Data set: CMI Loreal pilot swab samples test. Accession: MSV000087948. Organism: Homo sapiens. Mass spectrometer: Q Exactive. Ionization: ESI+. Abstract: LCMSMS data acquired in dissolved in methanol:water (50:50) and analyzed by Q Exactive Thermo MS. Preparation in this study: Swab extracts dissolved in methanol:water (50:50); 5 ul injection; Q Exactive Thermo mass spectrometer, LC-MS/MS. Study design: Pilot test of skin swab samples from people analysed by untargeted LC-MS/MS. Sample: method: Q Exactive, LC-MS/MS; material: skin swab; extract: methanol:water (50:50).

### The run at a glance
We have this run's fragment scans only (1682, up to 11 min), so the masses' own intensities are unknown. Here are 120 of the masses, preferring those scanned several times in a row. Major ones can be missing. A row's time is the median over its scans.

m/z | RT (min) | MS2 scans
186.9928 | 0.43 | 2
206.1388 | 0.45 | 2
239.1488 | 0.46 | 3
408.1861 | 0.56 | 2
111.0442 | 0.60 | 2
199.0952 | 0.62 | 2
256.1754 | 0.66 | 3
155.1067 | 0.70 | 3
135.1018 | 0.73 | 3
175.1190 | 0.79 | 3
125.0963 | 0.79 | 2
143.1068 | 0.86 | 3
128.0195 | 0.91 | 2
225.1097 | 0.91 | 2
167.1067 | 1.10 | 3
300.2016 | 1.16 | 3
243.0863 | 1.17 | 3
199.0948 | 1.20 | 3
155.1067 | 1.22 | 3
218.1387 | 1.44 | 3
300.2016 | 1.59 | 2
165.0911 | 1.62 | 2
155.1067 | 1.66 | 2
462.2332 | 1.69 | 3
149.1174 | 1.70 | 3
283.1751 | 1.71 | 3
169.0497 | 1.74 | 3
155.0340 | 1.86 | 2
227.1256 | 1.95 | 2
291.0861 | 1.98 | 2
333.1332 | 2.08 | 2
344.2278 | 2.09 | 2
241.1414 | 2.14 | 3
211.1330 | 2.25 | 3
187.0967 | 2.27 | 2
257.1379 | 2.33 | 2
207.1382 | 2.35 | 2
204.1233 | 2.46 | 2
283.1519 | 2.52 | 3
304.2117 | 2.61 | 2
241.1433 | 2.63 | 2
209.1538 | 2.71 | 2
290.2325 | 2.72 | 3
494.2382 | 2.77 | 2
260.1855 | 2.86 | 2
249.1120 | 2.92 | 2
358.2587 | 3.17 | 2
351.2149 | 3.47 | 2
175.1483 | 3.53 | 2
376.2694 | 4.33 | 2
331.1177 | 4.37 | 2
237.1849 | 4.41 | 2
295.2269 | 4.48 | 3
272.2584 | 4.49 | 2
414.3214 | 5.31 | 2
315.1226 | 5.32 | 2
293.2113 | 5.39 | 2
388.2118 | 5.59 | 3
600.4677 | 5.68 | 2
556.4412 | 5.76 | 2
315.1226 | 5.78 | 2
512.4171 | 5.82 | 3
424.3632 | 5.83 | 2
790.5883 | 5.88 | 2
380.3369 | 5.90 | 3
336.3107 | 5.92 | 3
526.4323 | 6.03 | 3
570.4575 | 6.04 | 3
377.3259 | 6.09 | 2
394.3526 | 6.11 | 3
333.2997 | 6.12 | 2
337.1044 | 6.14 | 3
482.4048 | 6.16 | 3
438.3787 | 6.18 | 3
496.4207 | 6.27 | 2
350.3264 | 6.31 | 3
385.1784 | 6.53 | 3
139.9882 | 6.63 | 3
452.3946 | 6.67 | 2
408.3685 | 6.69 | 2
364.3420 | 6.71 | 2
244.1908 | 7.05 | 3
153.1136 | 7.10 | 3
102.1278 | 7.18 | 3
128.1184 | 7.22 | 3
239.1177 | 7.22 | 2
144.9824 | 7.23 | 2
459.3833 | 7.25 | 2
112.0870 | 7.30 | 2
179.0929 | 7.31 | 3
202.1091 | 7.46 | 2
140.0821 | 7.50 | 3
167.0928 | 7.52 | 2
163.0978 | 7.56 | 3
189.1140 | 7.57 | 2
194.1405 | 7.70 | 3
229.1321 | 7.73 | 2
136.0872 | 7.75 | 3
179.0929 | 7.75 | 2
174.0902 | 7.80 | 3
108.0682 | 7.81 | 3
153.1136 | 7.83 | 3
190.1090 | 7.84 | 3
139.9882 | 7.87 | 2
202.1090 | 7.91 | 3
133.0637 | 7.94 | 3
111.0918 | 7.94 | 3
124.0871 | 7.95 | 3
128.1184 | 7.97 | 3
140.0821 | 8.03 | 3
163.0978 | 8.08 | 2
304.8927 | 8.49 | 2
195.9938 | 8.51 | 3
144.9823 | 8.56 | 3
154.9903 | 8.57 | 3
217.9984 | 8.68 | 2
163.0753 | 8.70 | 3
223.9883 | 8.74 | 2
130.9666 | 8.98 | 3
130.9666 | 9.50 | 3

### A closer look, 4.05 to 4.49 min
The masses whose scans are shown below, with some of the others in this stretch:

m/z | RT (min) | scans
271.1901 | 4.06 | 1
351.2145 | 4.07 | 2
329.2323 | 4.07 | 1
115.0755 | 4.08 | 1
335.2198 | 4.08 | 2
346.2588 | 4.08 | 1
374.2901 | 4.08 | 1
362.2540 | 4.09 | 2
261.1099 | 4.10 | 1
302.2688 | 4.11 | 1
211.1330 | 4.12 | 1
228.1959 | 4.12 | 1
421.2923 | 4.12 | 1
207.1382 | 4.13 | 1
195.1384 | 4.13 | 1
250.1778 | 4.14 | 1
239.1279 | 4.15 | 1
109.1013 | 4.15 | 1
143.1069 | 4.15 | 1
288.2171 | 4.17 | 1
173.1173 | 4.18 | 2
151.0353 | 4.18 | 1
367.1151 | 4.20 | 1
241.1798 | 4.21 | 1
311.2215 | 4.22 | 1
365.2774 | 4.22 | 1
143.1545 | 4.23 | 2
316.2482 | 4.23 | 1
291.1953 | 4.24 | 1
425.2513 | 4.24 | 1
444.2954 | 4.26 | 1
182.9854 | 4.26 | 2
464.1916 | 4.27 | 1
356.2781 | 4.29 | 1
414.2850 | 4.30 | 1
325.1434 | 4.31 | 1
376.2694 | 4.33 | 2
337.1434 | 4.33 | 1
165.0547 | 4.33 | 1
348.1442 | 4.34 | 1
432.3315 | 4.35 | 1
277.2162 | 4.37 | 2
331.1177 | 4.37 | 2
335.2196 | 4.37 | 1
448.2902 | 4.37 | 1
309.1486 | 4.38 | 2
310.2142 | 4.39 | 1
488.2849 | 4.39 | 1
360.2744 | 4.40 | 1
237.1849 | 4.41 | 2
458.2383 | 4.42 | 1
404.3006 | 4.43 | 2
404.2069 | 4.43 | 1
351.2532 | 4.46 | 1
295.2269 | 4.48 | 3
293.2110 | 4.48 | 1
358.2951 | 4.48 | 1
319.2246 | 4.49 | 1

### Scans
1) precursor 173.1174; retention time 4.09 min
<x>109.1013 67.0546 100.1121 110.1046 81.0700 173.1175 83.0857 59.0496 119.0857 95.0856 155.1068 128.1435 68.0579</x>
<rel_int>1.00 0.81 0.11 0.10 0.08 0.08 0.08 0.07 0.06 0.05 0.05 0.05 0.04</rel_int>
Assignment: The ion is C9H17O3+. Confidence 1.00.
Peaks:
59.0496: C3H7O+
67.0546: C5H7+
81.0700: C6H9+ (loss of C3H8O3)
83.0857: C6H11+ (loss of C3H6O3)
95.0856: C7H11+ (loss of C2H6O3)
109.1013: C8H13+ (loss of CH2O2 + H2O)
119.0857: C9H11+ (loss of 3 H2O)
155.1068: C9H15O2+ (loss of H2O)
173.1175: C9H17O3+ (precursor)

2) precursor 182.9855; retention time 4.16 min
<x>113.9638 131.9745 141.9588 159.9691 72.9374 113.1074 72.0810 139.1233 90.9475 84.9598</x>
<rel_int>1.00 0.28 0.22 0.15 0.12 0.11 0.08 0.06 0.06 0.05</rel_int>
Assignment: Reads as inorganic or metal-containing ion. Confidence 0.80.

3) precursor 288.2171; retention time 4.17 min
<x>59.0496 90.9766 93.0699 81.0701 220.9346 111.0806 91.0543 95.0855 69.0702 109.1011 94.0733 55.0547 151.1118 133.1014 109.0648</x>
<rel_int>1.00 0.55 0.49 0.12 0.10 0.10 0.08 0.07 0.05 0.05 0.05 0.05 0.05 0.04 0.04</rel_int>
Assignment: Likely formula C15H26O4 ([M+NH4]+, ion C15H30NO4+). Confidence 0.91.
Peaks:
55.0547: C4H7+
59.0496: C3H7O+
69.0702: C5H9+
81.0701: C6H9+
91.0543: C7H7+
93.0699: C7H9+
95.0855: C7H11+
109.0648: C7H9O+
109.1011: C8H13+
111.0806: C7H11O+
133.1014: C10H13+
151.1118: C10H15O+

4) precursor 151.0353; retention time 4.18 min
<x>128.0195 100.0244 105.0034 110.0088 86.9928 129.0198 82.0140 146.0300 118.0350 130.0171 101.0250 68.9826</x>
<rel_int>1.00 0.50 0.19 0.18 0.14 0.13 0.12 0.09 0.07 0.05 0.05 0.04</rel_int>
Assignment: Probably not a sample metabolite as such: magnesium adduct ion, MgC5H7N2O2+. Confidence 0.79.

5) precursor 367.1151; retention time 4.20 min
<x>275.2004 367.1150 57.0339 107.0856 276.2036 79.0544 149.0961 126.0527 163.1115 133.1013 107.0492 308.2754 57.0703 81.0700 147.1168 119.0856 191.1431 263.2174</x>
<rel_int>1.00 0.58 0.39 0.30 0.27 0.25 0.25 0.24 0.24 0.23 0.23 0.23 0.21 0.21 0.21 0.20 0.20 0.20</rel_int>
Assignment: Small ions: 163.1115 C11H15O+, 149.0961 C10H13O+, 147.1168 C11H15+, 133.1013 C10H13+, 119.0856 C9H11+, 107.0856 C8H11+, 107.0492 C7H7O+, 81.0700 C6H9+, 79.0544 C6H7+, 57.0703 C4H9+, 57.0339 C3H5O+. Formula: undetermined. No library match.

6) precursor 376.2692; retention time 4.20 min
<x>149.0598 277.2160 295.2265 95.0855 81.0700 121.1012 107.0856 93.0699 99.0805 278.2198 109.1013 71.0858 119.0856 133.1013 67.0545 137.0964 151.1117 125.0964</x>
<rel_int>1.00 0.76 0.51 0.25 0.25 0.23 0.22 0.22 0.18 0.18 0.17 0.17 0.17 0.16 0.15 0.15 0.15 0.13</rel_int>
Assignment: Likely formula C19H34O6 ([M+NH4]+, ion C19H38NO6+). Confidence 0.71.
Peaks:
67.0545: C5H7+
71.0858: C5H11+
81.0700: C6H9+
93.0699: C7H9+
95.0855: C7H11+
99.0805: C6H11O+
107.0856: C8H11+
109.1013: C8H13+
119.0856: C9H11+
121.1012: C9H13+
125.0964: C8H13O+
133.1013: C10H13+
137.0964: C9H13O+
149.0598: C9H9O2+
151.1117: C10H15O+
277.2160: C18H29O2+
295.2265: C18H31O3+

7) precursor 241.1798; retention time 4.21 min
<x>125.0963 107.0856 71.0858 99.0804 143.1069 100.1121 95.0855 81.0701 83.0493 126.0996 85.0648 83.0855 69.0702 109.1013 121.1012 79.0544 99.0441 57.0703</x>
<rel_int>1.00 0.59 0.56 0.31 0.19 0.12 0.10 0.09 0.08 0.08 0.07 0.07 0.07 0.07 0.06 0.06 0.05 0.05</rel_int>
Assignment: The ion is C14H25O3+. Confidence 0.93.
Peaks:
57.0703: C4H9+
69.0702: C5H9+
71.0858: C5H11+
79.0544: C6H7+
81.0701: C6H9+
83.0493: C5H7O+
83.0855: C6H11+
85.0648: C5H9O+
95.0855: C7H11+
99.0441: C5H7O2+
99.0804: C6H11O+
107.0856: C8H11+
109.1013: C8H13+
121.1012: C9H13+
125.0963: C8H13O+
143.1069: C8H15O2+ (loss of C6H10O)

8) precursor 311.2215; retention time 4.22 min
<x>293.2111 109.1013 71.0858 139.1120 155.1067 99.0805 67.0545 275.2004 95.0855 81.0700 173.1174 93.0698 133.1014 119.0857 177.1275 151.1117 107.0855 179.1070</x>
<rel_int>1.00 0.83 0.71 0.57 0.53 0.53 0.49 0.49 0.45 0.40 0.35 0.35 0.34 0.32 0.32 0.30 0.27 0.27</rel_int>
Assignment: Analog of FA 18:2;O; mass difference +13.9793, +O -H2. Ion C18H31O4+, neutral C18H30O4. The formula is firmer than the structure.
Peaks:
67.0545: C5H7+
71.0858: C5H11+
81.0700: C6H9+
93.0698: C7H9+
95.0855: C7H11+
99.0805: C6H11O+
107.0855: C8H11+
109.1013: C8H13+
119.0857: C9H11+
133.1014: C10H13+
151.1117: C10H15O+
177.1275: C12H17O+
179.1070: C11H15O2+
275.2004: C18H27O2+ (loss of 2 H2O)
293.2111: C18H29O3+ (loss of H2O)

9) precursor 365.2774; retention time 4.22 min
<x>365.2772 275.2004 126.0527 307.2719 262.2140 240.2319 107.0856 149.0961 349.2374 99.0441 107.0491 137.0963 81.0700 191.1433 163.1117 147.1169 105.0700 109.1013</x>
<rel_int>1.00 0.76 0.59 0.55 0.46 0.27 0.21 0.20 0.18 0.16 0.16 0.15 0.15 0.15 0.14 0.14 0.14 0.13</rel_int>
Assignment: Ion formula probably C19H38N2NaO3+. Confidence 0.89.
Peaks:
81.0700: C6H9+
99.0441: C5H7O2+
105.0700: C8H9+
107.0491: C7H7O+
107.0856: C8H11+
109.1013: C8H13+
126.0527: C4H9NNaO2+
137.0963: C9H13O+
147.1169: C11H15+
149.0961: C10H13O+
163.1117: C11H15O+
191.1433: C13H19O+
240.2319: C15H30NO+
262.2140: C15H29NNaO+
307.2719: C17H36N2NaO+ (loss of C2H2O2)
365.2772: C19H38N2NaO3+ (precursor)

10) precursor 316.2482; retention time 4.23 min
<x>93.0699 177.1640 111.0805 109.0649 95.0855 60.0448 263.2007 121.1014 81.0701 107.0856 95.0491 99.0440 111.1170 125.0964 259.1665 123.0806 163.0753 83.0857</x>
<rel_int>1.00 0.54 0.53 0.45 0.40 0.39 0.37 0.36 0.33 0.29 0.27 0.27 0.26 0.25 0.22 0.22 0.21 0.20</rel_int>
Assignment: Ion formula probably C17H34NO4+. Confidence 0.81.
Peaks:
60.0448: C2H6NO+
81.0701: C6H9+
83.0857: C6H11+
93.0699: C7H9+
95.0491: C6H7O+
95.0855: C7H11+
99.0440: C5H7O2+
107.0856: C8H11+
109.0649: C7H9O+
111.0805: C7H11O+
111.1170: C8H15+
121.1014: C9H13+
123.0806: C8H11O+
125.0964: C8H13O+
163.0753: C10H11O2+
263.2007: C17H27O2+ (loss of 2 H2O + NH3)

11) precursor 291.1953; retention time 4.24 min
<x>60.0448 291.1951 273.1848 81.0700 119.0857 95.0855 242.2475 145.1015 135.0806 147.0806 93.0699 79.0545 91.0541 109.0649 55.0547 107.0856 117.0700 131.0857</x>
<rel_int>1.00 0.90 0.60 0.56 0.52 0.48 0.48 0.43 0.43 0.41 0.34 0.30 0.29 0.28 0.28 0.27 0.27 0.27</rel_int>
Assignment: The ion is C18H27O3+. Confidence 1.00.
Peaks:
55.0547: C4H7+
79.0545: C6H7+
81.0700: C6H9+
91.0541: C7H7+
93.0699: C7H9+
95.0855: C7H11+
107.0856: C8H11+
109.0649: C7H9O+
117.0700: C9H9+
119.0857: C9H11+
131.0857: C10H11+
135.0806: C9H11O+
145.1015: C11H13+
147.0806: C10H11O+
273.1848: C18H25O2+ (loss of H2O)
291.1951: C18H27O3+ (precursor)

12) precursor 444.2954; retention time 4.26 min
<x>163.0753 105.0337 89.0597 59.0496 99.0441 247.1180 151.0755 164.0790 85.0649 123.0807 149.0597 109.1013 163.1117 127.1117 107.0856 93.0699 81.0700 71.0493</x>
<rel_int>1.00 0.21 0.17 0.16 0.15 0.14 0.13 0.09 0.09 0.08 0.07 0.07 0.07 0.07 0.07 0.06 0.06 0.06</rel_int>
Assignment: Likely formula C23H38O7 ([M+NH4]+, ion C23H42NO7+). Confidence 0.78.
Peaks:
59.0496: C3H7O+
71.0493: C4H7O+
81.0700: C6H9+
85.0649: C5H9O+
89.0597: C4H9O2+
93.0699: C7H9+
99.0441: C5H7O2+
105.0337: C7H5O+
107.0856: C8H11+
109.1013: C8H13+
123.0807: C8H11O+
127.1117: C8H15O+
149.0597: C9H9O2+
151.0755: C9H11O2+
163.0753: C10H11O2+
163.1117: C11H15O+
247.1180: C11H19O6+

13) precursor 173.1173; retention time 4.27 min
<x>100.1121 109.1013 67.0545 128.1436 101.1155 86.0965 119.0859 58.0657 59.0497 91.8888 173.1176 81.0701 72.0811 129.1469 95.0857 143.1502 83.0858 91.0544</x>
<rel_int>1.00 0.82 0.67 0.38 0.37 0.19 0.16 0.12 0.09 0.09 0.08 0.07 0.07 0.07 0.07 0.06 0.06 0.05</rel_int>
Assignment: Losses from the precursor: 3 H2O to 119.0859, CH2O2 + H2O to 109.1013. Small ions: 109.1013 C8H13+, 100.1121 C6H14N+, 95.0857 C7H11+, 83.0858 C6H11+, 81.0701 C6H9+, 67.0545 C5H7+, 59.0497 C3H7O+. Formula: undetermined. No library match.

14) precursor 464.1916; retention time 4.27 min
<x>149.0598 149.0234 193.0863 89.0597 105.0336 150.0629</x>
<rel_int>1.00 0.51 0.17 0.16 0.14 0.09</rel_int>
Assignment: Likely formula C23H26O9 ([M+NH4]+, ion C23H30NO9+). Confidence 0.99.
Possible structures for C23H26O9 [M+NH4]+ (probability):
0.23 O=C(OCCOCCOC(=O)c1ccccc1C(=O)OCCOCCO)c1ccccc1 (in silico)
0.77 other
Peaks:
89.0597: C4H9O2+
105.0336: C7H5O+
149.0234: C8H5O3+
149.0598: C9H9O2+
193.0863: C11H13O3+

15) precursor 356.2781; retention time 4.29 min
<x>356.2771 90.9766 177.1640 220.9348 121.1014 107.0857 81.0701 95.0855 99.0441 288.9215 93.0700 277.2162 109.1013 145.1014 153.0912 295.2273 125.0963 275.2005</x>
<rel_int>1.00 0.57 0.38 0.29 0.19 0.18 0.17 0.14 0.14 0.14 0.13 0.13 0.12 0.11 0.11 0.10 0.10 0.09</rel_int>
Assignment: Small ions: 153.0912 C9H13O2+, 145.1014 C11H13+, 125.0963 C8H13O+, 121.1014 C9H13+, 109.1013 C8H13+, 107.0857 C8H11+, 99.0441 C5H7O2+, 95.0855 C7H11+, 93.0700 C7H9+, 81.0701 C6H9+. Formula: undetermined. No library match.

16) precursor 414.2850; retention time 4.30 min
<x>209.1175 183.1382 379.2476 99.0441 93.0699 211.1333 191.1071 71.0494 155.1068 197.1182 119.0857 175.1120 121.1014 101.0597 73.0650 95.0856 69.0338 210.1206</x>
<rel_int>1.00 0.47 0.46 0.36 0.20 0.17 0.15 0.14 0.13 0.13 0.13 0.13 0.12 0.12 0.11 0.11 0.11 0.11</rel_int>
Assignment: Likely formula C22H36O6 ([M+NH4]+, ion C22H40NO6+). Confidence 0.95.
Peaks:
69.0338: C4H5O+
71.0494: C4H7O+
73.0650: C4H9O+
93.0699: C7H9+
95.0856: C7H11+
99.0441: C5H7O2+
101.0597: C5H9O2+
119.0857: C9H11+
121.1014: C9H13+
155.1068: C9H15O2+
175.1120: C12H15O+
183.1382: C11H19O2+
191.1071: C12H15O2+
197.1182: C11H17O3+
209.1175: C12H17O3+
211.1333: C12H19O3+
379.2476: C22H35O5+ (loss of H2O + NH3)

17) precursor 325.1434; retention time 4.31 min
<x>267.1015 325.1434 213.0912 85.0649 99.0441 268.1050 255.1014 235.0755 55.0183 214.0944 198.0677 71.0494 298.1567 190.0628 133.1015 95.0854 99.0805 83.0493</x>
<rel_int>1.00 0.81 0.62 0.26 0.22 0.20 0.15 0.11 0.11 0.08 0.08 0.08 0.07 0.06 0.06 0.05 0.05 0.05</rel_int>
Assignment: Likely formula C20H20O4 ([M+H]+, ion C20H21O4+). Confidence 0.93.
Peaks:
55.0183: C3H3O+
71.0494: C4H7O+
83.0493: C5H7O+
85.0649: C5H9O+
95.0854: C7H11+
99.0441: C5H7O2+
99.0805: C6H11O+
133.1015: C10H13+
213.0912: C14H13O2+
235.0755: C16H11O2+ (loss of C4H10O2)
255.1014: C16H15O3+ (loss of C4H6O)
267.1015: C17H15O3+ (loss of C3H6O)
325.1434: C20H21O4+ (precursor)

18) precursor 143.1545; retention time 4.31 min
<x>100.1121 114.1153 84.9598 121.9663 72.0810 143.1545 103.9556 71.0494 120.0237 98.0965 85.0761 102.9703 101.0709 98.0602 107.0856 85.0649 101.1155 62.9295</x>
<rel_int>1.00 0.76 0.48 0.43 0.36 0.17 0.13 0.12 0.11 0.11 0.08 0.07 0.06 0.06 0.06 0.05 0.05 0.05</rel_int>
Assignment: Likely formula C8H18N2 ([M+H]+, ion C8H19N2+). Confidence 0.73.
Peaks:
72.0810: C4H10N+ (loss of C4H9N)
85.0761: C4H9N2+ (loss of C4H10)
98.0965: C6H12N+ (loss of C2H7N)
100.1121: C6H14N+ (loss of C2H5N)
143.1545: C8H19N2+ (precursor)

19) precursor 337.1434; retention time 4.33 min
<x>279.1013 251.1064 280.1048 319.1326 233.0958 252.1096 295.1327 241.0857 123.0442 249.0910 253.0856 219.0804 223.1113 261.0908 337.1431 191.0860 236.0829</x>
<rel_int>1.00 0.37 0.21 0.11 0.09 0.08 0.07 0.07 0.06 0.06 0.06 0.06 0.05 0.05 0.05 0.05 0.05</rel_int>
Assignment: The ion is C21H21O4+. Confidence 1.00.
Peaks:
123.0442: C7H7O2+
191.0860: C15H11+
219.0804: C16H11O+
223.1113: C16H15O+
233.0958: C17H13O+
241.0857: C15H13O3+ (loss of C6H8O)
249.0910: C17H13O2+ (loss of C4H8O2)
251.1064: C17H15O2+ (loss of C4H6O2)
253.0856: C16H13O3+ (loss of C5H8O)
261.0908: C18H13O2+ (loss of C3H8O2)
279.1013: C18H15O3+ (loss of C3H6O)
295.1327: C19H19O3+ (loss of C2H2O)
319.1326: C21H19O3+ (loss of H2O)
337.1431: C21H21O4+ (precursor)

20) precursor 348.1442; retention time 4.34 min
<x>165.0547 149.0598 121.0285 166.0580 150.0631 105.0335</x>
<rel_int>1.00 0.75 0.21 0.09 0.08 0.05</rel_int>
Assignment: The ion is C18H22NO6+. Confidence 1.00.
Peaks:
105.0335: C7H5O+
121.0285: C7H5O2+
149.0598: C9H9O2+
165.0547: C9H9O3+

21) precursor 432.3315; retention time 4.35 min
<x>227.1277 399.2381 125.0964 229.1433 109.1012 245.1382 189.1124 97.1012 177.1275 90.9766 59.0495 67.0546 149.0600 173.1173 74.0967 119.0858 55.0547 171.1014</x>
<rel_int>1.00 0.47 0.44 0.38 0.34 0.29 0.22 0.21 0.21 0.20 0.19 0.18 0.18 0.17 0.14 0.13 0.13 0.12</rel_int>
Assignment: Small ions: 173.1173 C9H17O3+, 171.1014 C9H15O3+, 125.0964 C8H13O+, 119.0858 C9H11+, 109.1012 C8H13+, 97.1012 C7H13+, 74.0967 C4H12N+, 67.0546 C5H7+, 59.0495 C3H7O+, 55.0547 C4H7+. Formula: undetermined. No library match.

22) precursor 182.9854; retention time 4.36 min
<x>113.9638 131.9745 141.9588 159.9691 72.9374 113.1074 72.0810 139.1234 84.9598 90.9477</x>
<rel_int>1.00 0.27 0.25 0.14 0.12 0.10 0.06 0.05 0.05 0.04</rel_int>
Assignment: Reads as inorganic or metal-containing ion. Confidence 0.80.

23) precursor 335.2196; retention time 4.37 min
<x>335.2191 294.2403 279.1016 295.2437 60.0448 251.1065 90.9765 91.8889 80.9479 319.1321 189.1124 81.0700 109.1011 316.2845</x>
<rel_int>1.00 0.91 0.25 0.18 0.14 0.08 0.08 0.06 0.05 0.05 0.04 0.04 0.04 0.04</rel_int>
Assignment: The ion is C18H32NaO4+. This ion alone may not settle the call. Much of the strong signal is not assigned to this ion.

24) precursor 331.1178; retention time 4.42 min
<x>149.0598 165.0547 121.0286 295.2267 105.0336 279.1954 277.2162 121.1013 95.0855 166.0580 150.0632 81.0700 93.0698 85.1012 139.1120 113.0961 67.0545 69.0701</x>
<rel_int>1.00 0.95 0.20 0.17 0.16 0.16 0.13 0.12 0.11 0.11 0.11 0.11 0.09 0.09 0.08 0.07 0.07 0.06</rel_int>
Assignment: Likely formula C18H18O6 ([M+H]+, ion C18H19O6+). Confidence 0.95. Likely class: Benzene and substituted derivatives.
Possible structures for C18H18O6 [M+H]+ (probability):
0.15 O=C(OCCOCCOC(=O)c1ccc(O)cc1)c1ccccc1 (in silico)
0.03 O=C(OCCOCCOC(=O)c1ccccc1O)c1ccccc1 (in silico)
0.82 other
Peaks:
67.0545: C5H7+
69.0701: C5H9+
81.0700: C6H9+
85.1012: C6H13+
93.0698: C7H9+
95.0855: C7H11+
105.0336: C7H5O+
113.0961: C7H13O+
121.0286: C7H5O2+
121.1013: C9H13+
149.0598: C9H9O2+
165.0547: C9H9O3+

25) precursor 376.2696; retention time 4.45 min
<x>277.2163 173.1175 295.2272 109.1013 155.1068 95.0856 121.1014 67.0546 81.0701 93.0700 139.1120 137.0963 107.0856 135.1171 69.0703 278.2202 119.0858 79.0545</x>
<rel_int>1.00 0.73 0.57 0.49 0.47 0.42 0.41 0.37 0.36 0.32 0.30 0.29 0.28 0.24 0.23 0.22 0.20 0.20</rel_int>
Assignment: Ranked ion formulas (unconfirmed): C19H38NO6+, score 0.81. Assuming C19H38NO6+: fragments: 295.2272 C18H31O3+, 277.2163 C18H29O2+, 173.1175 C9H17O3+, 155.1068 C9H15O2+, 139.1120 C9H15O+, 137.0963 C9H13O+, 135.1171 C10H15+, 121.1014 C9H13+, 119.0858 C9H11+, 109.1013 C8H13+, 107.0856 C8H11+, 95.0856 C7H11+, 93.0700 C7H9+, 81.0701 C6H9+, 79.0545 C6H7+, 69.0703 C5H9+, 67.0546 C5H7+. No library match.

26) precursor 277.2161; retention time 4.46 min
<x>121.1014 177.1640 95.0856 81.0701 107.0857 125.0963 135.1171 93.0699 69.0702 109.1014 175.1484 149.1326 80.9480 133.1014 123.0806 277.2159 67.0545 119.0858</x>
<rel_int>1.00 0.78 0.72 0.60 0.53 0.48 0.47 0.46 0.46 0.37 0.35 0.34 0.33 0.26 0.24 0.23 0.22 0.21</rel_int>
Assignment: The ion is C18H29O2+. Confidence 1.00.
Peaks:
67.0545: C5H7+
69.0702: C5H9+
81.0701: C6H9+
93.0699: C7H9+
95.0856: C7H11+
107.0857: C8H11+
109.1014: C8H13+
119.0858: C9H11+
121.1014: C9H13+
123.0806: C8H11O+
125.0963: C8H13O+
133.1014: C10H13+
135.1171: C10H15+
149.1326: C11H17+
175.1484: C13H19+
177.1640: C13H21+
277.2159: C18H29O2+ (precursor)

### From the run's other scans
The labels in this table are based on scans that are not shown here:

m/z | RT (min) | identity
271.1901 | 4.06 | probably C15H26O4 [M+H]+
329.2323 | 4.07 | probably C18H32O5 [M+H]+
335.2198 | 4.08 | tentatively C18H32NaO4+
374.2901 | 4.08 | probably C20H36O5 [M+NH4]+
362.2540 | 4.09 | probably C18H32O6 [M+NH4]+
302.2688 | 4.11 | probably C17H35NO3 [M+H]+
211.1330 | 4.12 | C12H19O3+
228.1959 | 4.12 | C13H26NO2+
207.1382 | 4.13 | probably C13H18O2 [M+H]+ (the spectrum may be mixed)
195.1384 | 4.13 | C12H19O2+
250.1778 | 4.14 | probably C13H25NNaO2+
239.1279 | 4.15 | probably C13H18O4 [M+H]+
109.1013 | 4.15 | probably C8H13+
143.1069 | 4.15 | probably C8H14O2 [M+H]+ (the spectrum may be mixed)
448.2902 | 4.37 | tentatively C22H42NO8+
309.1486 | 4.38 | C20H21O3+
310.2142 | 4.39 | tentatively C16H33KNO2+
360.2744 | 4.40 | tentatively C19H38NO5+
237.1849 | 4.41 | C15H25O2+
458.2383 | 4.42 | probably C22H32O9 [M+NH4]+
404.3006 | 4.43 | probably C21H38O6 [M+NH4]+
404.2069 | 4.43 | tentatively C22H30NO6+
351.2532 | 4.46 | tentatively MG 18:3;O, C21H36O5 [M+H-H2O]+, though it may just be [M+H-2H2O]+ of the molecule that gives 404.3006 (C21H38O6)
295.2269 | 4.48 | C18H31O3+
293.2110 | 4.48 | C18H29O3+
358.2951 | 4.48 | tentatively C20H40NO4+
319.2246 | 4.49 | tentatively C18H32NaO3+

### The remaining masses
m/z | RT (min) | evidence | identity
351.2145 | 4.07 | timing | probably [M+Na]+ of the molecule that gives 329.2323 (C18H32O5)
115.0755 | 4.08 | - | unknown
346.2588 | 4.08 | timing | probably [M+NH4]+ of the molecule that gives 329.2323 (C18H32O5)
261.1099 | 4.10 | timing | probably [M+Na]+ of the molecule that gives 239.1279 (C13H18O4)
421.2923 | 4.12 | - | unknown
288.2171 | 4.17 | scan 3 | probably C15H26O4 [M+NH4]+
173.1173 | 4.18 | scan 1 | C9H17O3+
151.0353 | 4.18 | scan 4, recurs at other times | probably a magnesium adduct ion (perhaps background, or a peak's tail)
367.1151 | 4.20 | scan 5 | unknown
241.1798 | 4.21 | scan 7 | C14H25O3+
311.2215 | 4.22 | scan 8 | C18H31O4+
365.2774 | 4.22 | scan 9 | tentatively C19H38N2NaO3+
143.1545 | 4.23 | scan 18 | probably C8H18N2 [M+H]+
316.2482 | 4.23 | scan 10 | tentatively C17H34NO4+
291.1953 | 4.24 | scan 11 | C18H27O3+
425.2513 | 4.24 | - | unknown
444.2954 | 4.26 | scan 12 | probably C23H38O7 [M+NH4]+
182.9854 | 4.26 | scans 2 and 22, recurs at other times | probably an inorganic or metal-containing ion (perhaps background, or a peak's tail)
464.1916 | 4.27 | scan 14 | probably C23H26O9 [M+NH4]+
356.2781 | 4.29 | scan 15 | unknown
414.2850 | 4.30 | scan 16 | probably C22H36O6 [M+NH4]+
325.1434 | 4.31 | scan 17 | probably C20H20O4 [M+H]+
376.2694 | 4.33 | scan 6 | probably C19H34O6 [M+NH4]+
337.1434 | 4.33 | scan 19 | C21H21O4+
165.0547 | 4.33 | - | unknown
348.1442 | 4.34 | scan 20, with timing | probably [M+NH4]+ of the molecule that gives 331.1177 (C18H18O6)
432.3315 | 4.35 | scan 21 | unknown
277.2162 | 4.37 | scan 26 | C18H29O2+
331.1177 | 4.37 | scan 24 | probably C18H18O6 [M+H]+
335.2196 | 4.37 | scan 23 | probably C18H32NaO4+ (the spectrum may be mixed)
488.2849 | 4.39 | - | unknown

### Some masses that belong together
- At 4.07 min, 3 masses probably come from one molecule, C18H32O5: 329.2323 [M+H]+, 351.2145 [M+Na]+ and 346.2588 [M+NH4]+.
- At 4.15 min, 2 masses probably come from one molecule, C13H18O4: 239.1279 [M+H]+ and 261.1099 [M+Na]+.
- At 4.37 min, 2 masses probably come from one molecule, C18H18O6: 331.1177 [M+H]+ and 348.1442 [M+NH4]+.